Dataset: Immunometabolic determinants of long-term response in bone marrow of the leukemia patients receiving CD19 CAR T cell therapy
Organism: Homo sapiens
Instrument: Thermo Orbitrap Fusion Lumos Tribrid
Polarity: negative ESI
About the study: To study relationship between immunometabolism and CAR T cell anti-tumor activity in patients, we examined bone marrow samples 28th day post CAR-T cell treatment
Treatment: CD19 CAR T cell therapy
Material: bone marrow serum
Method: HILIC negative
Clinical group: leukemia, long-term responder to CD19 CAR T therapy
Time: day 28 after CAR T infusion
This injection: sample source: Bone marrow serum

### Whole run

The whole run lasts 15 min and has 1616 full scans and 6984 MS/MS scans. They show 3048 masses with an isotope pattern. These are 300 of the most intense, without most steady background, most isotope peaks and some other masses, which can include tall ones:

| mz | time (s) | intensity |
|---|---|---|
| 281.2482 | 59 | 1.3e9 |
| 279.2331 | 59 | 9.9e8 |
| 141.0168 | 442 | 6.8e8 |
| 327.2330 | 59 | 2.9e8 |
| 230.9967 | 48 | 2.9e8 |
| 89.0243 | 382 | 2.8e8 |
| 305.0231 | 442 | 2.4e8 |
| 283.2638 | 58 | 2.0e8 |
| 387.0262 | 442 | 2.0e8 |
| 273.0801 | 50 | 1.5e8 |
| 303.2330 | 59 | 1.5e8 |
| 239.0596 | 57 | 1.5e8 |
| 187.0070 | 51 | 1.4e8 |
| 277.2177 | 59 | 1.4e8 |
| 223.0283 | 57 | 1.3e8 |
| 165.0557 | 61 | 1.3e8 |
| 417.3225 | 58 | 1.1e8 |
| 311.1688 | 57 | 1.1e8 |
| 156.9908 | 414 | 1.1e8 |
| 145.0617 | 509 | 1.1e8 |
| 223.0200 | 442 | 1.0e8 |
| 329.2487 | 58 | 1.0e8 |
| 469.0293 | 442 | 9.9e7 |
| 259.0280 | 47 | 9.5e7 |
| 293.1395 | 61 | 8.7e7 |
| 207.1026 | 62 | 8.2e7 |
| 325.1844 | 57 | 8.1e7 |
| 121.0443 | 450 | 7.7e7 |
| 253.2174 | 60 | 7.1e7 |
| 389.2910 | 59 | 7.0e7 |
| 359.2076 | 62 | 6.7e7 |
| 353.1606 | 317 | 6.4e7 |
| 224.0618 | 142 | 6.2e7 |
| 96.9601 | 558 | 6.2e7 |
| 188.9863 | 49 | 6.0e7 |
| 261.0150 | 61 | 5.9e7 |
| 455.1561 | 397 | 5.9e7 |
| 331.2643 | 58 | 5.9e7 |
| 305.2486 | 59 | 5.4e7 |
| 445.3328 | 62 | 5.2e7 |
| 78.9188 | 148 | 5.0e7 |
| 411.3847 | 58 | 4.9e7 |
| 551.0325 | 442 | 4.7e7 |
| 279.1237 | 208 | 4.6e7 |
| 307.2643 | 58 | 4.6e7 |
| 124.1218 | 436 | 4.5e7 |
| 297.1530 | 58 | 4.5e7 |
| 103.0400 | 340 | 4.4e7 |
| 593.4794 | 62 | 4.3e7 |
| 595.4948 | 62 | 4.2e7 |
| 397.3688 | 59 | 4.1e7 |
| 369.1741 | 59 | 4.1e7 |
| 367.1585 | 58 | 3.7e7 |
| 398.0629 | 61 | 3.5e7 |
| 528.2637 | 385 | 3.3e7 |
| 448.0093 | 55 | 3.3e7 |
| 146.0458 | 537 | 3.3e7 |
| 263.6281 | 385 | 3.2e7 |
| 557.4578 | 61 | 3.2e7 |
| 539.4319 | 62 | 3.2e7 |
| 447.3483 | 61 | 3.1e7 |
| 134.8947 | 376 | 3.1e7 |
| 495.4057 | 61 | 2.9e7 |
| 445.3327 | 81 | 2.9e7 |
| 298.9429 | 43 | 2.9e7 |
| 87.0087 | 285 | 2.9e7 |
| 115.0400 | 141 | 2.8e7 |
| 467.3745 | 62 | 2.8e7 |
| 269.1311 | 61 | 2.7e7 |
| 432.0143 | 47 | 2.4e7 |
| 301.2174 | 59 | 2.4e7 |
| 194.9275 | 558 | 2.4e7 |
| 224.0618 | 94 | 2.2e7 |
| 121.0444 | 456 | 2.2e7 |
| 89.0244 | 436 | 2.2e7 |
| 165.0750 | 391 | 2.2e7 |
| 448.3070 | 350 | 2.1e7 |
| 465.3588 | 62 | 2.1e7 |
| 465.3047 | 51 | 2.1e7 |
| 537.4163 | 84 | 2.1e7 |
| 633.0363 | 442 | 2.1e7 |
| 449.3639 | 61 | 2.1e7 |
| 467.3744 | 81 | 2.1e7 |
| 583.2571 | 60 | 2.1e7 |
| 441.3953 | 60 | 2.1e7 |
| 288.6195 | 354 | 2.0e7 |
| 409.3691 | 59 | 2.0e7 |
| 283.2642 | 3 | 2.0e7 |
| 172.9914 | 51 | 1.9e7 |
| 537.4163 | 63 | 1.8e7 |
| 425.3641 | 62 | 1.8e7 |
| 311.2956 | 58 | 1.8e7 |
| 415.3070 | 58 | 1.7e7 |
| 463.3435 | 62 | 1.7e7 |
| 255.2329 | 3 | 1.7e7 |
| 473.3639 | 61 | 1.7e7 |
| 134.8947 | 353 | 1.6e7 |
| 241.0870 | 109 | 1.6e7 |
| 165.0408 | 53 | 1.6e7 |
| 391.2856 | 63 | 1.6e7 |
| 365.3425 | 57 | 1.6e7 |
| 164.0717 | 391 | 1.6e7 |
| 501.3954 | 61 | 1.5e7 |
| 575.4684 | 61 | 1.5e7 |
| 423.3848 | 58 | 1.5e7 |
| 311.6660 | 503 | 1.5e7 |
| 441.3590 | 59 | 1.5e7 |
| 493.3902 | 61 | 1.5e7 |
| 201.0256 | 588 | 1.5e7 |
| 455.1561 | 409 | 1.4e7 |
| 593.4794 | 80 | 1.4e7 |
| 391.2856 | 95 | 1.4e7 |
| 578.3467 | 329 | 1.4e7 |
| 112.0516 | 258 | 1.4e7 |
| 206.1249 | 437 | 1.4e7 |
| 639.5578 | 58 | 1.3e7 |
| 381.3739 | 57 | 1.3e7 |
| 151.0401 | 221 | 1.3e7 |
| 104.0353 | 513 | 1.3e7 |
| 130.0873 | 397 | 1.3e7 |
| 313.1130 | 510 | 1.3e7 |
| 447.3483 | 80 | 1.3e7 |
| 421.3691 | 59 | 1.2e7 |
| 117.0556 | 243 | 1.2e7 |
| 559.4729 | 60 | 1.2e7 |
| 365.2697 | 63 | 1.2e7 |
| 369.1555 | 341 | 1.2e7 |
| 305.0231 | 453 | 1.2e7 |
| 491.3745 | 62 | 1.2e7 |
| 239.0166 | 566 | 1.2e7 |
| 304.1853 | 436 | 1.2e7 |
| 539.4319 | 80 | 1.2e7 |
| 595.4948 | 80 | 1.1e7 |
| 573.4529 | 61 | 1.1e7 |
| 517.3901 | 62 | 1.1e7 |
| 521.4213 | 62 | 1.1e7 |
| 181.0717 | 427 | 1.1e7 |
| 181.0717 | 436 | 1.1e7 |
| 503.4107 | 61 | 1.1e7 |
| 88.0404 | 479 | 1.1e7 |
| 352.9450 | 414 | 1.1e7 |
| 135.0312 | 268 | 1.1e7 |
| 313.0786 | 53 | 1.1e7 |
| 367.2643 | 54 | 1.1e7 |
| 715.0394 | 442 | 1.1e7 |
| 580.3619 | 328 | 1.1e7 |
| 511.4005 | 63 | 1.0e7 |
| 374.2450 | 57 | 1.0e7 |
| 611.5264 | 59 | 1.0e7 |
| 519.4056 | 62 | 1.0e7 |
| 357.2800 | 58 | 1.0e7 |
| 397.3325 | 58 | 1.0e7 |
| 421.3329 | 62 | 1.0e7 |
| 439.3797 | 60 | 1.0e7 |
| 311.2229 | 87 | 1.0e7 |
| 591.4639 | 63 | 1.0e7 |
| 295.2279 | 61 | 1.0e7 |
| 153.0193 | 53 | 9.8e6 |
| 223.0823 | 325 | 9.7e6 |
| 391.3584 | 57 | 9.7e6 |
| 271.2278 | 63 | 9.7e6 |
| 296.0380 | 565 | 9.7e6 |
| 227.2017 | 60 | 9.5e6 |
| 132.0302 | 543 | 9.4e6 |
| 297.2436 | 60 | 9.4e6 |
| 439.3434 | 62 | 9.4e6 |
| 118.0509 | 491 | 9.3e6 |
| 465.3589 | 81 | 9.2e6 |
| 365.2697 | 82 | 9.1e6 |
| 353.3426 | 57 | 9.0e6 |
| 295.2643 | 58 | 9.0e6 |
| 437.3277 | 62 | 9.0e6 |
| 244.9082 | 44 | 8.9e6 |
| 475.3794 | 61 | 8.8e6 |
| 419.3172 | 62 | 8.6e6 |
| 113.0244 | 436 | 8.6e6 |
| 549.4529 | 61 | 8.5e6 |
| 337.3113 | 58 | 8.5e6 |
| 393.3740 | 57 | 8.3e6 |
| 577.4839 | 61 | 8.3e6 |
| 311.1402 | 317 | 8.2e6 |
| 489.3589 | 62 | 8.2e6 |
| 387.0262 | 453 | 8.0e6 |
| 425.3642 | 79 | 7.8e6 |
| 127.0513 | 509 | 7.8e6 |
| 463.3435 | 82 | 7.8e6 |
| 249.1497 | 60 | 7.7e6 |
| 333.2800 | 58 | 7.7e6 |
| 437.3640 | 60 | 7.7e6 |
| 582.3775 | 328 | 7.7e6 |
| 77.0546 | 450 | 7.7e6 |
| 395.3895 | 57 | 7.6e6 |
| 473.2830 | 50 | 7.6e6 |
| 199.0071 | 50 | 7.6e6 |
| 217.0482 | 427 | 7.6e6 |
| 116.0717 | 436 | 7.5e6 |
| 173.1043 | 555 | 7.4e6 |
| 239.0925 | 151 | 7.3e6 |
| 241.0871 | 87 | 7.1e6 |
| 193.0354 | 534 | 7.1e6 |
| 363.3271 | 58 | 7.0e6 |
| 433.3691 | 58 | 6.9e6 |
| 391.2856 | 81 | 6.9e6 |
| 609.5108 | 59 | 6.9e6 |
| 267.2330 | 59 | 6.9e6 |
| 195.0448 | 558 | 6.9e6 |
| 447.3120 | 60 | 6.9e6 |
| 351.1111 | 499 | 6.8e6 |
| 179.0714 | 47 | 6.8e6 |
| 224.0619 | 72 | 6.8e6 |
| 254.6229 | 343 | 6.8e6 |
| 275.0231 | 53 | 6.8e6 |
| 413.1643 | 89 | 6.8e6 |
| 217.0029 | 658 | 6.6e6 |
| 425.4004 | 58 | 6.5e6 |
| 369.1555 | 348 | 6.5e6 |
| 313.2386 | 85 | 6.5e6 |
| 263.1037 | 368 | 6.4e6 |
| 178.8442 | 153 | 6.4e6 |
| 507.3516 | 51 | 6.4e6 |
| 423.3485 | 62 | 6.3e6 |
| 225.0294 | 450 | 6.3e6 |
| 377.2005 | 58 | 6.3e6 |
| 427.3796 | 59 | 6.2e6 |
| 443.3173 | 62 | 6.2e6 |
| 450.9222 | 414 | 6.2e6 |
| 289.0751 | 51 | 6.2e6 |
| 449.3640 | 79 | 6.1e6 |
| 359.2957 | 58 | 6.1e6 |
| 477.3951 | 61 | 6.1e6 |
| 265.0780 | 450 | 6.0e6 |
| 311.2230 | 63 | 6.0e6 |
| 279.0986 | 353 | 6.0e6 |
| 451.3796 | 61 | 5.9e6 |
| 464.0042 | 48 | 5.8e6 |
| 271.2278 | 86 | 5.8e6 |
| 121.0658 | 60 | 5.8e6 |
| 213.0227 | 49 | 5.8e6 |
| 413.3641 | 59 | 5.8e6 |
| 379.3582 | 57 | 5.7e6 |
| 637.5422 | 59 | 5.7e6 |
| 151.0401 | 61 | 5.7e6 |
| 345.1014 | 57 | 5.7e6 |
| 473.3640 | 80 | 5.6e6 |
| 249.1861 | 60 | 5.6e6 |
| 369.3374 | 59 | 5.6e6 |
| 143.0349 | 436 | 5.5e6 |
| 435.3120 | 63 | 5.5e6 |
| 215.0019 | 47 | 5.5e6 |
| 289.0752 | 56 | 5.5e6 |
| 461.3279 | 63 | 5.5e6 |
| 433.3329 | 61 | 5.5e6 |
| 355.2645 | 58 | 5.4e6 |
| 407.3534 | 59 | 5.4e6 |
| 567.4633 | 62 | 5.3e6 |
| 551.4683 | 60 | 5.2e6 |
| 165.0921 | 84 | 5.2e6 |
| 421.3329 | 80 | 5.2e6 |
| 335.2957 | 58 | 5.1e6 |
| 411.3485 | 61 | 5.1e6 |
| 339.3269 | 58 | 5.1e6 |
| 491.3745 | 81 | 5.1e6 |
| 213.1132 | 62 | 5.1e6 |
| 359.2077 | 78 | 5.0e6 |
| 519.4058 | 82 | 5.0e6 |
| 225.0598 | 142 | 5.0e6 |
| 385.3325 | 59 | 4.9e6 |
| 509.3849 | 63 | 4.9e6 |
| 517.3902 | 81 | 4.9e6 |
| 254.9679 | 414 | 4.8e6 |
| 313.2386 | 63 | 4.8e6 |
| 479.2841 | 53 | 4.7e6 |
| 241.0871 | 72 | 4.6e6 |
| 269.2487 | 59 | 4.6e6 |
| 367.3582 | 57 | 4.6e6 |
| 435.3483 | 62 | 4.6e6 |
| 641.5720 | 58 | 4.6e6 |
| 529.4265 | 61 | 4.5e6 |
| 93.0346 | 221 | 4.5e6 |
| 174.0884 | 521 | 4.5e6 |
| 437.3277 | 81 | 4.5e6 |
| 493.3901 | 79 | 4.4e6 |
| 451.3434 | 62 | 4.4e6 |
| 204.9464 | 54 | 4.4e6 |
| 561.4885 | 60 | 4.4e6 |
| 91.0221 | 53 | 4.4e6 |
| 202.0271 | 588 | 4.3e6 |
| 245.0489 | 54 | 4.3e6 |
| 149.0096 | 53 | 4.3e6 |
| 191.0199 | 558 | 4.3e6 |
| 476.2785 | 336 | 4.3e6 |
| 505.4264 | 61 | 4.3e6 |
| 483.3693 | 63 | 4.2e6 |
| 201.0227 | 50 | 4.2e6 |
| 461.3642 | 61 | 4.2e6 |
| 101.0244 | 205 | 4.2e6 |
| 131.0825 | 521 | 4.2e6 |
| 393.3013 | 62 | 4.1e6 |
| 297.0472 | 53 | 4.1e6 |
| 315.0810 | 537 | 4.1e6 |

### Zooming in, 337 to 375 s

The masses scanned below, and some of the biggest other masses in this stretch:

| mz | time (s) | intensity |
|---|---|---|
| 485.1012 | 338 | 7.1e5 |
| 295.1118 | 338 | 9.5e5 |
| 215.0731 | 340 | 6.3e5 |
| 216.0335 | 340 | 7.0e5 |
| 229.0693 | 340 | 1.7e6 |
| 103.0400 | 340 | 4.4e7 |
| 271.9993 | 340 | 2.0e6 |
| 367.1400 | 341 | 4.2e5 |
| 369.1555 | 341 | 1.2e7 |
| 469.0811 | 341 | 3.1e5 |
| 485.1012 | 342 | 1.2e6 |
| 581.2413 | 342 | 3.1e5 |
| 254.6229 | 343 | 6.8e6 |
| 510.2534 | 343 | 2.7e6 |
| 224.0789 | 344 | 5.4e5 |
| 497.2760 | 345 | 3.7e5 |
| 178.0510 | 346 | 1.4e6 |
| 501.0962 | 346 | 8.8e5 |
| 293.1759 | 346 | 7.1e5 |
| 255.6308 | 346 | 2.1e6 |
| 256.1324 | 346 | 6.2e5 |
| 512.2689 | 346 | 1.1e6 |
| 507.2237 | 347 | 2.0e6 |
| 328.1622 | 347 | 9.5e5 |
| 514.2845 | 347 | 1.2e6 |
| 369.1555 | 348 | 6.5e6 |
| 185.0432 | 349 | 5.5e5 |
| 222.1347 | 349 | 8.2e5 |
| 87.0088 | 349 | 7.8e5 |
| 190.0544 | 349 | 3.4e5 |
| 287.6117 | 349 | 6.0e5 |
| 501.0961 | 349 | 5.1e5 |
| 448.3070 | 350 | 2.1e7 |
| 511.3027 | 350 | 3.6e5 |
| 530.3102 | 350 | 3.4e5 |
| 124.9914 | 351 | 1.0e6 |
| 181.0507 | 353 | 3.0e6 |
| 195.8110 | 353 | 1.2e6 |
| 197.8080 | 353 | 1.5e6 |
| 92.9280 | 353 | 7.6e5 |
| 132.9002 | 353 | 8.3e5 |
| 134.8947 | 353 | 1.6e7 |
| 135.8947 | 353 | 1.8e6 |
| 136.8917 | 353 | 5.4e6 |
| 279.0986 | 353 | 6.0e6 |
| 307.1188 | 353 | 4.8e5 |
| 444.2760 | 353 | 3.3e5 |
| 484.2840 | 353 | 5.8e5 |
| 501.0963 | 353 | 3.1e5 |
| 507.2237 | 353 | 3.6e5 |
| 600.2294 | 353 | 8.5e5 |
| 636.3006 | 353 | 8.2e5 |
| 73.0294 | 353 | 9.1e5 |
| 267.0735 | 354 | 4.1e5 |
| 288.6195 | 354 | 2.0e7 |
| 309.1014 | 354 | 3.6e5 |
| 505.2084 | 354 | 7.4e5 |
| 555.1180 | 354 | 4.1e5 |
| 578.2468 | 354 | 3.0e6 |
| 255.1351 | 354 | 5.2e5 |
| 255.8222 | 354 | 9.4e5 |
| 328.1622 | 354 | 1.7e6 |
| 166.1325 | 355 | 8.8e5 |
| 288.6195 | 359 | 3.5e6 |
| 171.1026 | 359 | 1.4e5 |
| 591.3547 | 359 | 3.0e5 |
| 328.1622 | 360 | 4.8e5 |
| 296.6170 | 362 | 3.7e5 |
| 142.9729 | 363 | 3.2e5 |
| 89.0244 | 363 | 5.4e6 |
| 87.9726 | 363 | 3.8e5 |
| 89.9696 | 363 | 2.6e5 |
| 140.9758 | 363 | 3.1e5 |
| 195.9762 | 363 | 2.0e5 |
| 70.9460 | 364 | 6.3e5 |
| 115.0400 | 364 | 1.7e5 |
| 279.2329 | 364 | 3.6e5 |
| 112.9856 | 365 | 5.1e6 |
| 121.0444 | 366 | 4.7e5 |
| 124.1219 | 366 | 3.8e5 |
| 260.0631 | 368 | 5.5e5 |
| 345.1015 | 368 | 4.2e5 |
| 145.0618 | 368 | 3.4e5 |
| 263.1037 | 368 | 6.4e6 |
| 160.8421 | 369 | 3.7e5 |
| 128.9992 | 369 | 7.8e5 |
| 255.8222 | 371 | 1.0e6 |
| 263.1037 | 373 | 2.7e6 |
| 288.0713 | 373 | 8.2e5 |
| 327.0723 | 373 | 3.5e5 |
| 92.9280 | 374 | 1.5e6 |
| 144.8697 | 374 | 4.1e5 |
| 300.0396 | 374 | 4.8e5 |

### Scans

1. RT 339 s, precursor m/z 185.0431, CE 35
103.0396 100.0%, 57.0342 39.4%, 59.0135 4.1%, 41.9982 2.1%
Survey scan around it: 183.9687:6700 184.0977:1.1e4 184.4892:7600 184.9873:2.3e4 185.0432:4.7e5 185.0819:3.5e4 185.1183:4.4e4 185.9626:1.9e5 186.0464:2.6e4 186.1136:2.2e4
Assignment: Likely formula C6H12O5 ([M+Na-2H]-, ion C6H10NaO5-). (p = 0.93). Class: Organooxygen compounds. This ion alone may not settle the call.
Assigned peaks:
- m/z 57.0342 C3H5O-
- m/z 59.0135 C2H3O2-
- m/z 103.0396 C4H7O3- loss of C2H3NaO2

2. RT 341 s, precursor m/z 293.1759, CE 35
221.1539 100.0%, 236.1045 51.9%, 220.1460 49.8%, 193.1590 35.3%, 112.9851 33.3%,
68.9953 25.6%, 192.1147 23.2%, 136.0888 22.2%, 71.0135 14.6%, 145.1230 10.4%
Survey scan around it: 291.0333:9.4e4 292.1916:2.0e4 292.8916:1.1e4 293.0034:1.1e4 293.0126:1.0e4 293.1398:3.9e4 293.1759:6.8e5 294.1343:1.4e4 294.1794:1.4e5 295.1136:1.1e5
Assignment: Ion formula C17H25O4-; adduct and structure open. (p = 1.00). Class: Prenol lipids.
Assigned peaks:
- m/z 71.0135 C3H3O2-
- m/z 136.0888 C9H12O-•
- m/z 145.1230 C8H17O2-
- m/z 192.1147 C12H16O2-•
- m/z 193.1590 C13H21O-
- m/z 220.1460 C14H20O2-•
- m/z 221.1539 C14H21O2- loss of C3H4O2
- m/z 236.1045 C13H16O4-•

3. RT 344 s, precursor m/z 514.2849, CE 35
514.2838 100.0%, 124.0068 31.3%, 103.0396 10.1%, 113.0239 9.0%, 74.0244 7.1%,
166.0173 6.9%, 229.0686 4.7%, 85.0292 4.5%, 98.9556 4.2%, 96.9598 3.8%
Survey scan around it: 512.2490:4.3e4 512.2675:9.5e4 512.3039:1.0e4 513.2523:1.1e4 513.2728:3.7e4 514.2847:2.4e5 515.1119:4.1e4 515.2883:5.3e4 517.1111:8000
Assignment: Ion formula probably C26H44NO7S-. (p = 0.58).
Assigned peaks:
- m/z 74.0244 C2H4NO2-
- m/z 85.0292 C4H5O2-
- m/z 96.9598 HO4S-
- m/z 103.0396 C4H7O3-
- m/z 113.0239 C5H5O3-
- m/z 124.0068 C2H6NO3S-
- m/z 166.0173 C4H8NO4S-
- m/z 229.0686 C14H13OS-
- m/z 514.2838 C26H44NO7S- precursor

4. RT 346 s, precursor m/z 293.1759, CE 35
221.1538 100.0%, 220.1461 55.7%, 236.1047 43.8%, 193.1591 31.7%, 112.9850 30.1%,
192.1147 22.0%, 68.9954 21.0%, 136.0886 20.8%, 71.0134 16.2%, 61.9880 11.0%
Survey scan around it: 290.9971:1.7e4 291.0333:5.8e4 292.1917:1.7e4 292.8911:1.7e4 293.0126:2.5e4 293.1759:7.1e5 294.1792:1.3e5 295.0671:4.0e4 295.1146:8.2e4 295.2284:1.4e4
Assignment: Ion formula C17H25O4-; adduct and structure open. (p = 1.00). Class: Prenol lipids.
Assigned peaks:
- m/z 71.0134 C3H3O2-
- m/z 136.0886 C9H12O-•
- m/z 192.1147 C12H16O2-•
- m/z 193.1591 C13H21O-
- m/z 220.1461 C14H20O2-•
- m/z 221.1538 C14H21O2- loss of C3H4O2
- m/z 236.1047 C13H16O4-•

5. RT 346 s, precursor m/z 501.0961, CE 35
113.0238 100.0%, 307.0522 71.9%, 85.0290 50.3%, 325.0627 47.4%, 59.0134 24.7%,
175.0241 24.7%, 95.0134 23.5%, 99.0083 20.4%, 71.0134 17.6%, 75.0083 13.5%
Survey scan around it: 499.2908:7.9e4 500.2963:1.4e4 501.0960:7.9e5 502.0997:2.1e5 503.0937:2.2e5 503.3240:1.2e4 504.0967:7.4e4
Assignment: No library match. Ranked ion formulas (unconfirmed): C24H22O10P-, score 0.37; C25H22ClO9-, score 0.24. Losses from the precursor: C6H8O6 to 325.0627. Fragments with one fitting formula: 113.0238 C5H5O3-, 99.0083 C4H3O3-, 95.0134 C5H3O2-, 85.0290 C4H5O2-, 75.0083 C2H3O3-, 71.0134 C3H3O2-, 59.0134 C2H3O2-. Possible markers: 113.0238 (hexuronic acid or hexose fragment).

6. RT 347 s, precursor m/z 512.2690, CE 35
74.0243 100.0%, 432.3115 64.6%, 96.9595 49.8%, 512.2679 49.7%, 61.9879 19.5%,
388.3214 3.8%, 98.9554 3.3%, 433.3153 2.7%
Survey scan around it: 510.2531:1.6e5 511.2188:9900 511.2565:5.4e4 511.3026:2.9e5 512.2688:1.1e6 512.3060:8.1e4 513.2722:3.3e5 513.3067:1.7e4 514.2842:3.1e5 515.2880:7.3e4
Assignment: Ion formula C26H42NO7S-; adduct and structure open. (p = 1.00). Class: Steroids and steroid derivatives.
Assigned peaks:
- m/z 74.0243 C2H4NO2-
- m/z 96.9595 HO4S-
- m/z 512.2679 C26H42NO7S- precursor

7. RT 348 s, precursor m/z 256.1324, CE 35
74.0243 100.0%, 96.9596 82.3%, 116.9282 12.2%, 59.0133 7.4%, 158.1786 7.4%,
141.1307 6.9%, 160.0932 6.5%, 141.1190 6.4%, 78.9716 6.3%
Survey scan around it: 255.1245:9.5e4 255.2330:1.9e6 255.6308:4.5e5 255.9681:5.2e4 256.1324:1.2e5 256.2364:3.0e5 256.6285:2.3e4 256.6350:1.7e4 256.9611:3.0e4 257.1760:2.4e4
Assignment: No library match. No confident formula. Fragments with one fitting formula: 74.0243 C2H4NO2-, 59.0133 C2H3O2-. Possible markers: 74.0243 (glycinate). The spectrum may be mixed.

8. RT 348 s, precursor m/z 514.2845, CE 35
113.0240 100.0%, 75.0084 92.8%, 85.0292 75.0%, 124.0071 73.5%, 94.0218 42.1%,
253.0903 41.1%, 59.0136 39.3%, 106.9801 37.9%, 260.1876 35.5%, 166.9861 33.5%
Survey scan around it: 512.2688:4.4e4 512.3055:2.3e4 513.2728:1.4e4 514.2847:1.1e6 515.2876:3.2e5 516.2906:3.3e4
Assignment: Ion formula C26H44NO7S-; adduct and structure open. (p = 0.93).
Assigned peaks:
- m/z 59.0136 C2H3O2-
- m/z 75.0084 C2H3O3-
- m/z 85.0292 C4H5O2-
- m/z 106.9801 C2H3O3S-
- m/z 113.0240 C5H5O3-
- m/z 124.0071 C2H6NO3S-

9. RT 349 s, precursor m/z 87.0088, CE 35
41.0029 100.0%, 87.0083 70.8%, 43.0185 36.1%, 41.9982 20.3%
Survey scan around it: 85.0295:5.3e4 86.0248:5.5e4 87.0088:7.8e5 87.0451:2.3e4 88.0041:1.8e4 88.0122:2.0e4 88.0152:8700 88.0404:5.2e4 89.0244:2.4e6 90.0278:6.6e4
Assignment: Ion formula C3H3O3-; adduct and structure open. (p = 1.00).
Assigned peaks:
- m/z 41.0029 C2HO- loss of CH2O2
- m/z 43.0185 C2H3O- loss of CO2
- m/z 87.0083 C3H3O3- precursor

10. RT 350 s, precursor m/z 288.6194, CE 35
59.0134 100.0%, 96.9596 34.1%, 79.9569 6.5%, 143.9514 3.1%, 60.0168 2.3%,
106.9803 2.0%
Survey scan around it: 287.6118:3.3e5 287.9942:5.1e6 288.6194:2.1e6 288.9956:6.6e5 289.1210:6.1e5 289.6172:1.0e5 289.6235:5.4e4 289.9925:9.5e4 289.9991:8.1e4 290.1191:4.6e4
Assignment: Reads as multiply charged ion. This ion alone may not settle the call. (p = 0.90) The spectrum may be mixed.

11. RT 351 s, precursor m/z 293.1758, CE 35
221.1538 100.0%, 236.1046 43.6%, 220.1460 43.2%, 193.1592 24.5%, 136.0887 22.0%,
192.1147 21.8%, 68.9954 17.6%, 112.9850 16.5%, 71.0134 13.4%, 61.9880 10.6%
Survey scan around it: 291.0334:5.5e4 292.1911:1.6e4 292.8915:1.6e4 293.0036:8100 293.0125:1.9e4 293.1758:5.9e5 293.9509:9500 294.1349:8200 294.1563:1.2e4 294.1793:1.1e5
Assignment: Ion formula C17H25O4-; adduct and structure open. (p = 1.00). Class: Prenol lipids.
Assigned peaks:
- m/z 71.0134 C3H3O2-
- m/z 136.0887 C9H12O-•
- m/z 192.1147 C12H16O2-•
- m/z 193.1592 C13H21O-
- m/z 220.1460 C14H20O2-•
- m/z 221.1538 C14H21O2- loss of C3H4O2
- m/z 236.1046 C13H16O4-•

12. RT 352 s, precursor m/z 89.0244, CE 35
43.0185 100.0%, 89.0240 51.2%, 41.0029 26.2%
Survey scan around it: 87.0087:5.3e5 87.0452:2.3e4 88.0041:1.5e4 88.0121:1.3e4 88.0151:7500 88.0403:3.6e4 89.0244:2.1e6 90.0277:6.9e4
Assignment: Ion formula C3H5O3-; adduct and structure open. (p = 1.00).
Assigned peaks:
- m/z 41.0029 C2HO- loss of CH4O2
- m/z 43.0185 C2H3O- loss of CH2O2
- m/z 89.0240 C3H5O3- precursor

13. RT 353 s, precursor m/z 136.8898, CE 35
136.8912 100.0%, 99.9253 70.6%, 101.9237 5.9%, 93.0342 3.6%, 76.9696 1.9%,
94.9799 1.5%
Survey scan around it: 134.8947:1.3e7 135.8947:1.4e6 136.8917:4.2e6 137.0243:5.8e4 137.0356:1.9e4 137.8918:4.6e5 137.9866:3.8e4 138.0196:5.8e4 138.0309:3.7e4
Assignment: Reads as inorganic or metal-containing ion. (p = 0.80)

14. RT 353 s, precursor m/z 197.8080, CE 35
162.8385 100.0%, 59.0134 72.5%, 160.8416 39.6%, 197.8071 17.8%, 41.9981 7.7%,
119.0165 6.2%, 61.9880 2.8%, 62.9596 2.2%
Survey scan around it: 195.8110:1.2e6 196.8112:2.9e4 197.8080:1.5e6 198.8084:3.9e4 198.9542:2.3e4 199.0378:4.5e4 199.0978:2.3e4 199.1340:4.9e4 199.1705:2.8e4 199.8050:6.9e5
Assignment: Reads as inorganic or metal-containing ion. (p = 0.80)

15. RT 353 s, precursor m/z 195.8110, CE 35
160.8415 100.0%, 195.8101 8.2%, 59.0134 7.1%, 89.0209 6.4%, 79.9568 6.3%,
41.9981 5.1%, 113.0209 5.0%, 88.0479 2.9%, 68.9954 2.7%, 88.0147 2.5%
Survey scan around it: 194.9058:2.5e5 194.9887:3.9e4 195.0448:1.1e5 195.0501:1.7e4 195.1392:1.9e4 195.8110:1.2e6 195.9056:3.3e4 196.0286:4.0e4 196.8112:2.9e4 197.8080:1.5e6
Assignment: Reads as inorganic or metal-containing ion. A better scan would help confirm this. (p = 0.78)

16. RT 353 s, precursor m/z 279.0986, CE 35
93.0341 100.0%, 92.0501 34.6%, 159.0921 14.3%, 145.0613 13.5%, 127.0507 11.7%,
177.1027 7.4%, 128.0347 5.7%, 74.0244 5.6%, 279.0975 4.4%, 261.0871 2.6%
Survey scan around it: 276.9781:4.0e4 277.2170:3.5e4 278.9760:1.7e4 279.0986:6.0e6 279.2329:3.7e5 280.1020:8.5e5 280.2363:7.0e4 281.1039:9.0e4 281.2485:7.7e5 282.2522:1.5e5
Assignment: Likely formula C13H16N2O5 ([M-H]-, ion C13H15N2O5-). (p = 1.00). Class: Carboxylic acids and derivatives.
Structure candidates for C13H16N2O5 [M-H]-, most likely first:
- 5-amino-5-oxo-2-[(2-phenoxyacetyl)amino]pentanoic acid, NC(=O)CCC(NC(=O)COc1ccccc1)C(=O)O (in silico): 0.22
- none of these: 0.78
Assigned peaks:
- m/z 74.0244 C2H4NO2-
- m/z 92.0501 C6H6N-
- m/z 93.0341 C6H5O-
- m/z 127.0507 C5H7N2O2-
- m/z 128.0347 C5H6NO3-
- m/z 145.0613 C5H9N2O3-
- m/z 159.0921 C10H11N2-
- m/z 177.1027 C10H13N2O-
- m/z 279.0975 C13H15N2O5- precursor

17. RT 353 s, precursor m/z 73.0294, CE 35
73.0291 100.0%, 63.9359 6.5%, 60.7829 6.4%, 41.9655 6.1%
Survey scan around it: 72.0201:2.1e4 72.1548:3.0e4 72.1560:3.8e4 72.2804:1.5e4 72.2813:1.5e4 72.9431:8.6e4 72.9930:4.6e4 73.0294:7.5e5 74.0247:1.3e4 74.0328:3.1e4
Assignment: Ion formula C3H5O2-; adduct and structure open. A better scan would help confirm this.

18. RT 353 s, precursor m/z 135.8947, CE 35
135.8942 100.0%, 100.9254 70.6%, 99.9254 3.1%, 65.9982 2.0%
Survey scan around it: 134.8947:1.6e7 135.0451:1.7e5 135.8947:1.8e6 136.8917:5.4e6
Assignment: Reads as inorganic or metal-containing ion. (p = 0.80)

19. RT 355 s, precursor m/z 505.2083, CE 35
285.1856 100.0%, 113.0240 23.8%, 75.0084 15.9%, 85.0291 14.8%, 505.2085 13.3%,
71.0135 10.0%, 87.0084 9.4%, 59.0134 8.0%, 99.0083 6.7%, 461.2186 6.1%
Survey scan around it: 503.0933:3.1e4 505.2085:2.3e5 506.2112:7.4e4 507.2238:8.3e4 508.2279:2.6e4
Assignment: Likely formula C26H34O10 ([M-H]-, ion C26H33O10-).

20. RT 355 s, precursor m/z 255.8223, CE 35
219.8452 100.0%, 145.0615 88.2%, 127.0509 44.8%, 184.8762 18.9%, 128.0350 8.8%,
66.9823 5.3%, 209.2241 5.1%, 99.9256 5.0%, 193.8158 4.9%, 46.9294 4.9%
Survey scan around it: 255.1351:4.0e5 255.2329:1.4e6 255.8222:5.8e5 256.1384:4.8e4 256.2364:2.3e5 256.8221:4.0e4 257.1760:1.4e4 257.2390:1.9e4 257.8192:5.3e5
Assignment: Reads as inorganic or metal-containing ion. A better scan would help confirm this. (p = 0.78) The spectrum may be mixed.

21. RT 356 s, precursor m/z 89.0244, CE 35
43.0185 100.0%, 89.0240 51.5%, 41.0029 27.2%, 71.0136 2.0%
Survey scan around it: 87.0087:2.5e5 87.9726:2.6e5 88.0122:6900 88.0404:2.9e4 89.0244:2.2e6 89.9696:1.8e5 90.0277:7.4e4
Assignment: Ion formula C3H5O3-; adduct and structure open. (p = 1.00).
Assigned peaks:
- m/z 41.0029 C2HO- loss of CH4O2
- m/z 43.0185 C2H3O- loss of CH2O2
- m/z 89.0240 C3H5O3- precursor

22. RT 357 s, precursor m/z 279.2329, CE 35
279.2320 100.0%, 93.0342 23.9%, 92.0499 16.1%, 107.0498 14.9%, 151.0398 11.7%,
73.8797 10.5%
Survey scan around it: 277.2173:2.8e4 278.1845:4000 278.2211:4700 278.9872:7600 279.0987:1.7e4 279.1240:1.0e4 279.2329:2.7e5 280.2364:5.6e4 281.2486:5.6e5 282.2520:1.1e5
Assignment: Ion formula C18H31O2-; adduct and structure open. (p = 0.99).
Assigned peaks:
- m/z 93.0342 C6H5O-
- m/z 107.0498 C7H7O-
- m/z 279.2320 C18H31O2- precursor

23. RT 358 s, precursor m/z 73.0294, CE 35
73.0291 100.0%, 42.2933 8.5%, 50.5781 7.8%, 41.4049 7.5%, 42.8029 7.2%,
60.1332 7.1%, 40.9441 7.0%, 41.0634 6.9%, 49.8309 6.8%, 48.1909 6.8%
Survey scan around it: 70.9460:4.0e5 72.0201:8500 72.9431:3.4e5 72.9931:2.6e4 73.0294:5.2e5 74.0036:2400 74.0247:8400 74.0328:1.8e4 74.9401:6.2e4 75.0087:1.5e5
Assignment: Ion formula C3H5O2-; adduct and structure open. May be an in-source fragment.

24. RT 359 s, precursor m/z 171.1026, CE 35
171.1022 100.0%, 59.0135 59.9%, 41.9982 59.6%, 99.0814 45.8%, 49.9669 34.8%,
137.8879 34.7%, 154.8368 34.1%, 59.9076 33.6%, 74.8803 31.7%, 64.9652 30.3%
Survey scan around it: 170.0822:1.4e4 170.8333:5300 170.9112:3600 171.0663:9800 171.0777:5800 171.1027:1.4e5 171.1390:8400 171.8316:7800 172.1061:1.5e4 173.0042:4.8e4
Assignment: Likely formula C9H16O3 ([M-H]-, ion C9H15O3-). Some main peaks are unassigned, so the spectrum may be mixed.

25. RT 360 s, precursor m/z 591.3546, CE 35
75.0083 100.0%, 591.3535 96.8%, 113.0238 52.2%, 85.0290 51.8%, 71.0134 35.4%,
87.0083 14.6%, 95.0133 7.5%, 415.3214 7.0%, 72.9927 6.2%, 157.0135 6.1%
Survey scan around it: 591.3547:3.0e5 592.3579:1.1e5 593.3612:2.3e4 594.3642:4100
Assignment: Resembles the [M-H]- spectrum of Olean-12-en-28-oic acid, 3-(beta-D-glucopyranuronosyloxy)-23-hydroxy-, (3beta,5xi,9xi,18xi)- (CC1(C)CCC2(C(=O)O)CCC3(C)C(=CCC4C5(C)CCC(OC6OC(C(=O)O)C(O)C(O)C6O)C(C)(CO)C5CCC43C)C2C1, m/z 647.3801); the precursor differs by -C3H4O. So [M-H]- of C33H52O9. Treat the relationship as a lead only.
Assigned peaks:
- m/z 71.0134 C3H3O2-
- m/z 72.9927 C2HO3-
- m/z 75.0083 C2H3O3-
- m/z 85.0290 C4H5O2-
- m/z 87.0083 C3H3O3-
- m/z 95.0133 C5H3O2-
- m/z 113.0238 C5H5O3-
- m/z 157.0135 C6H5O5-
- m/z 591.3535 C33H51O9- precursor

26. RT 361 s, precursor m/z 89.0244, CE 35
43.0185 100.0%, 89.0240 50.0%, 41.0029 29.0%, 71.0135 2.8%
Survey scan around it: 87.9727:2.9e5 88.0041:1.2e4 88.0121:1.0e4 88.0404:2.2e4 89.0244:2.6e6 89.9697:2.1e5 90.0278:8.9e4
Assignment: Ion formula C3H5O3-; adduct and structure open. (p = 1.00).
Assigned peaks:
- m/z 41.0029 C2HO- loss of CH4O2
- m/z 43.0185 C2H3O- loss of CH2O2
- m/z 89.0240 C3H5O3- precursor

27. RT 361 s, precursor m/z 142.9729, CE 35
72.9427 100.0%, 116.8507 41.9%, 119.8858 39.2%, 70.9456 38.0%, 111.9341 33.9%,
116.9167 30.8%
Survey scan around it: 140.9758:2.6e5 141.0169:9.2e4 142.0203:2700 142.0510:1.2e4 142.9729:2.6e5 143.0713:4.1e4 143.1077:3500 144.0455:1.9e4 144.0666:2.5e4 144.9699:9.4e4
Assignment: Reads as inorganic or metal-containing ion. (p = 0.65)

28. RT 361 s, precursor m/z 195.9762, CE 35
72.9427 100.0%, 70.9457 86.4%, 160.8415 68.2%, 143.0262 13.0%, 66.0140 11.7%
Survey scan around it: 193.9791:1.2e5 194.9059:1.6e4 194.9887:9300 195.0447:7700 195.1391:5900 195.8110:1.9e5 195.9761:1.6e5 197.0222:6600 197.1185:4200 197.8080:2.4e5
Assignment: Reads as inorganic or metal-containing ion. (p = 0.80) The spectrum may be mixed.

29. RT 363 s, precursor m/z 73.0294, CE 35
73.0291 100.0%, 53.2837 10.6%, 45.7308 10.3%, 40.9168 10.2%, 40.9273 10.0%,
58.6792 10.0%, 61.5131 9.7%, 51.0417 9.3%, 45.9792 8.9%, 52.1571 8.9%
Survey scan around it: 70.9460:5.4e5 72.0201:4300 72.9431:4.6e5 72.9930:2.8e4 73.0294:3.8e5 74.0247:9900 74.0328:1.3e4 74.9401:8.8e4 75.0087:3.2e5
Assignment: Ion formula probably C3H5O2-. The spectrum may be mixed.

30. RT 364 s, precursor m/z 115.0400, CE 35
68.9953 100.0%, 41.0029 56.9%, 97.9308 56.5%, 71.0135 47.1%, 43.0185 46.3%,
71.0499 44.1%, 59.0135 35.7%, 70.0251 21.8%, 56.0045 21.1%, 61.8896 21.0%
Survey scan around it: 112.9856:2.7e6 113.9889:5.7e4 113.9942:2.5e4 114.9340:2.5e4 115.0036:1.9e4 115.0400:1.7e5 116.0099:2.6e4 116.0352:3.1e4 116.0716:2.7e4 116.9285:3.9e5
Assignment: Ion formula C5H7O3-; adduct and structure open. Some main peaks are unassigned, so the spectrum may be mixed.

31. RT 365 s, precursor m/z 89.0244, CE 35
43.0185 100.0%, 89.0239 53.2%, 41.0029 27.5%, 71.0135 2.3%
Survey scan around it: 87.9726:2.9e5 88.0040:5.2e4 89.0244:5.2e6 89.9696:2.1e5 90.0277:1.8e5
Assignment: Ion formula C3H5O3-; adduct and structure open. (p = 1.00).
Assigned peaks:
- m/z 41.0029 C2HO- loss of CH4O2
- m/z 43.0185 C2H3O- loss of CH2O2
- m/z 89.0239 C3H5O3- precursor

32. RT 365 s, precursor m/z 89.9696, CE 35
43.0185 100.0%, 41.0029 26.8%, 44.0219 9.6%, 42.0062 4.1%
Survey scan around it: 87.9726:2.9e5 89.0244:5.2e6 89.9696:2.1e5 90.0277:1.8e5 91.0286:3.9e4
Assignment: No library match. No confident formula.

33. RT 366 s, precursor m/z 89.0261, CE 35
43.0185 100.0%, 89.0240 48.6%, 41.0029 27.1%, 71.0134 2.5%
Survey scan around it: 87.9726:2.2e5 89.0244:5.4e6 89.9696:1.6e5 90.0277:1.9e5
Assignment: Ion formula C3H5O3-; adduct and structure open. (p = 0.92).
Assigned peaks:
- m/z 41.0029 C2HO- loss of CH4O2
- m/z 43.0185 C2H3O- loss of CH2O2
- m/z 89.0240 C3H5O3- precursor

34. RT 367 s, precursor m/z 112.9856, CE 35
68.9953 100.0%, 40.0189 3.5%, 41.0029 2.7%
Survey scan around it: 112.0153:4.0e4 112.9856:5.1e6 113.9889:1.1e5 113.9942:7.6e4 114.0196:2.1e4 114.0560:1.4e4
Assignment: [M-H]- of C2HF3O2; a weak lead is Trifluoroacetic acid, O=C(O)C(F)(F)F or something close to it. (p = 0.52). Class: Carboxylic acids and derivatives.
Structure candidates for C2HF3O2 [M-H]-, most likely first:
- Trifluoroacetic acid, O=C(O)C(F)(F)F: 0.49
- none of these: 0.51
Assigned peaks:
- m/z 68.9953 CF3- loss of CO2

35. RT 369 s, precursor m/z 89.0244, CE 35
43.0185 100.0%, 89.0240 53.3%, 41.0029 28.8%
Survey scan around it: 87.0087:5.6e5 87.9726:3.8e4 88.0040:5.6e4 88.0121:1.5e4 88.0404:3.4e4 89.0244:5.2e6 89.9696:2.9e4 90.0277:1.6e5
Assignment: Ion formula C3H5O3-; adduct and structure open. (p = 1.00).
Assigned peaks:
- m/z 41.0029 C2HO- loss of CH4O2
- m/z 43.0185 C2H3O- loss of CH2O2
- m/z 89.0240 C3H5O3- precursor

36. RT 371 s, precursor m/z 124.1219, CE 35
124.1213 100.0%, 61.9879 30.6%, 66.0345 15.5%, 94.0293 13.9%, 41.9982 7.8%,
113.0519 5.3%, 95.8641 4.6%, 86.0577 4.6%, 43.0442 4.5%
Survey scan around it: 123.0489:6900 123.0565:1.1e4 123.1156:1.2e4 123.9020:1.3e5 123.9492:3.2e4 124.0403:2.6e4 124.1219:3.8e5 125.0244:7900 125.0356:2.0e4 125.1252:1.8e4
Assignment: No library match. No confident formula.

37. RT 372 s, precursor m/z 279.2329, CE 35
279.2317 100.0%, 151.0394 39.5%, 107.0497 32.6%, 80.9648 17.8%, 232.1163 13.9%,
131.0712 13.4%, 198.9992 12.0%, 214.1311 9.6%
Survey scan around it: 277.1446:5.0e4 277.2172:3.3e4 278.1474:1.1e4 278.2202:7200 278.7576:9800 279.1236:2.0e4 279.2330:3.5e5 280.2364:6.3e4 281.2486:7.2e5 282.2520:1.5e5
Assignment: Ion formula probably C18H31O2-.

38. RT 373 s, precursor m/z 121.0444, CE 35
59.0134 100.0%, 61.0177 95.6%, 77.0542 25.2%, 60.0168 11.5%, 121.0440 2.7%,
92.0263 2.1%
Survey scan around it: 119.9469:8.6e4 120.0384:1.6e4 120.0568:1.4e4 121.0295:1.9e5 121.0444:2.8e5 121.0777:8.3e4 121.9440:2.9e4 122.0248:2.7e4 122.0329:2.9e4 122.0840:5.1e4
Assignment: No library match. No confident formula. The spectrum may be mixed.

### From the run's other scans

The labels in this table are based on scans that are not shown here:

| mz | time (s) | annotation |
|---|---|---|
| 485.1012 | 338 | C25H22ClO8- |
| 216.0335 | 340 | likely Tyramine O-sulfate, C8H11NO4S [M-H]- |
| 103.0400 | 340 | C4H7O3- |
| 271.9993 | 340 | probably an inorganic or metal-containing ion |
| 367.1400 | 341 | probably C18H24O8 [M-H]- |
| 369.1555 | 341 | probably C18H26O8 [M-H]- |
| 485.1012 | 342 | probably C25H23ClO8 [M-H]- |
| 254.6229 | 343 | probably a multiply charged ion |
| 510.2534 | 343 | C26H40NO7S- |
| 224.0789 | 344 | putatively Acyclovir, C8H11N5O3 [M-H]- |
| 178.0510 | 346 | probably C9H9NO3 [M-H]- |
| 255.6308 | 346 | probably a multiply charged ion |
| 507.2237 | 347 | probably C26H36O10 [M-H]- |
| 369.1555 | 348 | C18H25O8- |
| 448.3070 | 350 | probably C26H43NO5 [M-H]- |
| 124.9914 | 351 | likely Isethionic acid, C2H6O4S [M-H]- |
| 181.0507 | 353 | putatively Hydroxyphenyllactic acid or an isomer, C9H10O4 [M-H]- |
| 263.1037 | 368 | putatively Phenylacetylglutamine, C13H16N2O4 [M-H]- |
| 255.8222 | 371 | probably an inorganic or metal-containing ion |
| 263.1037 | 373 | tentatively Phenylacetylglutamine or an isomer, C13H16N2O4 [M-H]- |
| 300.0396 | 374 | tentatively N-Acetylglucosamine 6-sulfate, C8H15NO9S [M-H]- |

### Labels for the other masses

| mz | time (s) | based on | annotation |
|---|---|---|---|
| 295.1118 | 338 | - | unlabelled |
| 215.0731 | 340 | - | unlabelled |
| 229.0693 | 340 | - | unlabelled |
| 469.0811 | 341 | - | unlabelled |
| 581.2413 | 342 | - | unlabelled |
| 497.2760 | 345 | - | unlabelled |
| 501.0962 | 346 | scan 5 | unlabelled |
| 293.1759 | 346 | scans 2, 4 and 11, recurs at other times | C17H25O4- (perhaps background, or a peak's tail) |
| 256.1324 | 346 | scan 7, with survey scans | probably an isotope peak of 255.6308 |
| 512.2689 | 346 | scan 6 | C26H42NO7S- |
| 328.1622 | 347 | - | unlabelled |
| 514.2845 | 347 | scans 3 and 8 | tentatively C26H44NO7S- |
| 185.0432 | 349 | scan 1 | probably C6H12O5 [M+Na-2H]- |
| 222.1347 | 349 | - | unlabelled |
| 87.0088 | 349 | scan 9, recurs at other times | C3H3O3- (perhaps background, or a peak's tail) |
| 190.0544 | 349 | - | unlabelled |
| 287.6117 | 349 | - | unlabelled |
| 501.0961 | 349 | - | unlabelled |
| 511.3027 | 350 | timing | probably [M+NO3]- of the molecule that gives 448.3070 (C26H43NO5) |
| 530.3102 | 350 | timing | probably [M-H+CH3COONa]- of the molecule that gives 448.3070 (C26H43NO5) |
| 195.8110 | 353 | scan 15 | probably an inorganic or metal-containing ion |
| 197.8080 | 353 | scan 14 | probably an inorganic or metal-containing ion |
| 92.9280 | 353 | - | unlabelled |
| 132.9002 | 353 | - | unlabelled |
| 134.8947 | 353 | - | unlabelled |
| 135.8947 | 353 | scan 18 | probably an inorganic or metal-containing ion |
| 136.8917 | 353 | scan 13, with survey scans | probably an isotope peak of 134.8947 |
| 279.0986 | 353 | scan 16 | probably C13H16N2O5 [M-H]- |
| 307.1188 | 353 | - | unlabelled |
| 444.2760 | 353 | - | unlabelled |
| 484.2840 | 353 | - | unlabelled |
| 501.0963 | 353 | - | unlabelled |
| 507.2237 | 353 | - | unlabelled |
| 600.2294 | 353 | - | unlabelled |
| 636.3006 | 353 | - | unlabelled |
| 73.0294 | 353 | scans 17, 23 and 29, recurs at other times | probably C3H5O2- (perhaps background, or a peak's tail) |
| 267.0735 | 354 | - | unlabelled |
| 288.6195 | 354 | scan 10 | probably a multiply charged ion |
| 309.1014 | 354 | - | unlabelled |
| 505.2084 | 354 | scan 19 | probably C26H34O10 [M-H]- |
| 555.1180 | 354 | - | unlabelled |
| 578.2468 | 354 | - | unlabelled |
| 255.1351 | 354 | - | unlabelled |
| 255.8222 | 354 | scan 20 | probably an inorganic or metal-containing ion |
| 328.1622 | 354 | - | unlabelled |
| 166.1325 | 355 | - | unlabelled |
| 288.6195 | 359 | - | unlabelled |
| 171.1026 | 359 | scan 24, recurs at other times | probably C9H16O3 [M-H]- (the spectrum may be mixed) (perhaps background, or a peak's tail) |
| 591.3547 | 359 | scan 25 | probably C33H52O9 [M-H]- |
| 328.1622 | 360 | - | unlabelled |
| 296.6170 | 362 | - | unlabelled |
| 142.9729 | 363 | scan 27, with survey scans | probably an isotope peak of 140.9758 |
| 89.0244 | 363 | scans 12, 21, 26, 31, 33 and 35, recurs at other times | C3H5O3- (perhaps background, or a peak's tail) |
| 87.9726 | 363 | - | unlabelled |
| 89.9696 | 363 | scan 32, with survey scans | probably an isotope peak of 87.9726 |
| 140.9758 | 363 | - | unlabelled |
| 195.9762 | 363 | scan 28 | probably an inorganic or metal-containing ion |
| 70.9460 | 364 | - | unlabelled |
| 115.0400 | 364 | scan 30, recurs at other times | probably C5H7O3- (the spectrum may be mixed) (perhaps background, or a peak's tail) |
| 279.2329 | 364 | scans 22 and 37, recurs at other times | C18H31O2- (perhaps background, or a peak's tail) |
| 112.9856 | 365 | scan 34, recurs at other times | tentatively Trifluoroacetic acid or an isomer, C2HF3O2 [M-H]-, usually a lab contaminant (perhaps background, or a peak's tail) |
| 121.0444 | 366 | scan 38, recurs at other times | unlabelled (perhaps background, or a peak's tail) |
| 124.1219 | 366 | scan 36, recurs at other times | unlabelled (perhaps background, or a peak's tail) |
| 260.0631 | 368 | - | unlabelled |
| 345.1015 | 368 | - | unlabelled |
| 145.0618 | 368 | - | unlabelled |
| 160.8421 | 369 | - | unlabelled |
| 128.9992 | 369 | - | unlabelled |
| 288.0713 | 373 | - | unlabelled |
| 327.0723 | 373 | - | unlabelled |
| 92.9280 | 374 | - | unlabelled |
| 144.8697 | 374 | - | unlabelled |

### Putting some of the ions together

- At 350 s, 3 masses probably come from one molecule, C26H43NO5: 448.3070 [M-H]-, 511.3027 [M+NO3]- and 530.3102 [M-H+CH3COONa]-.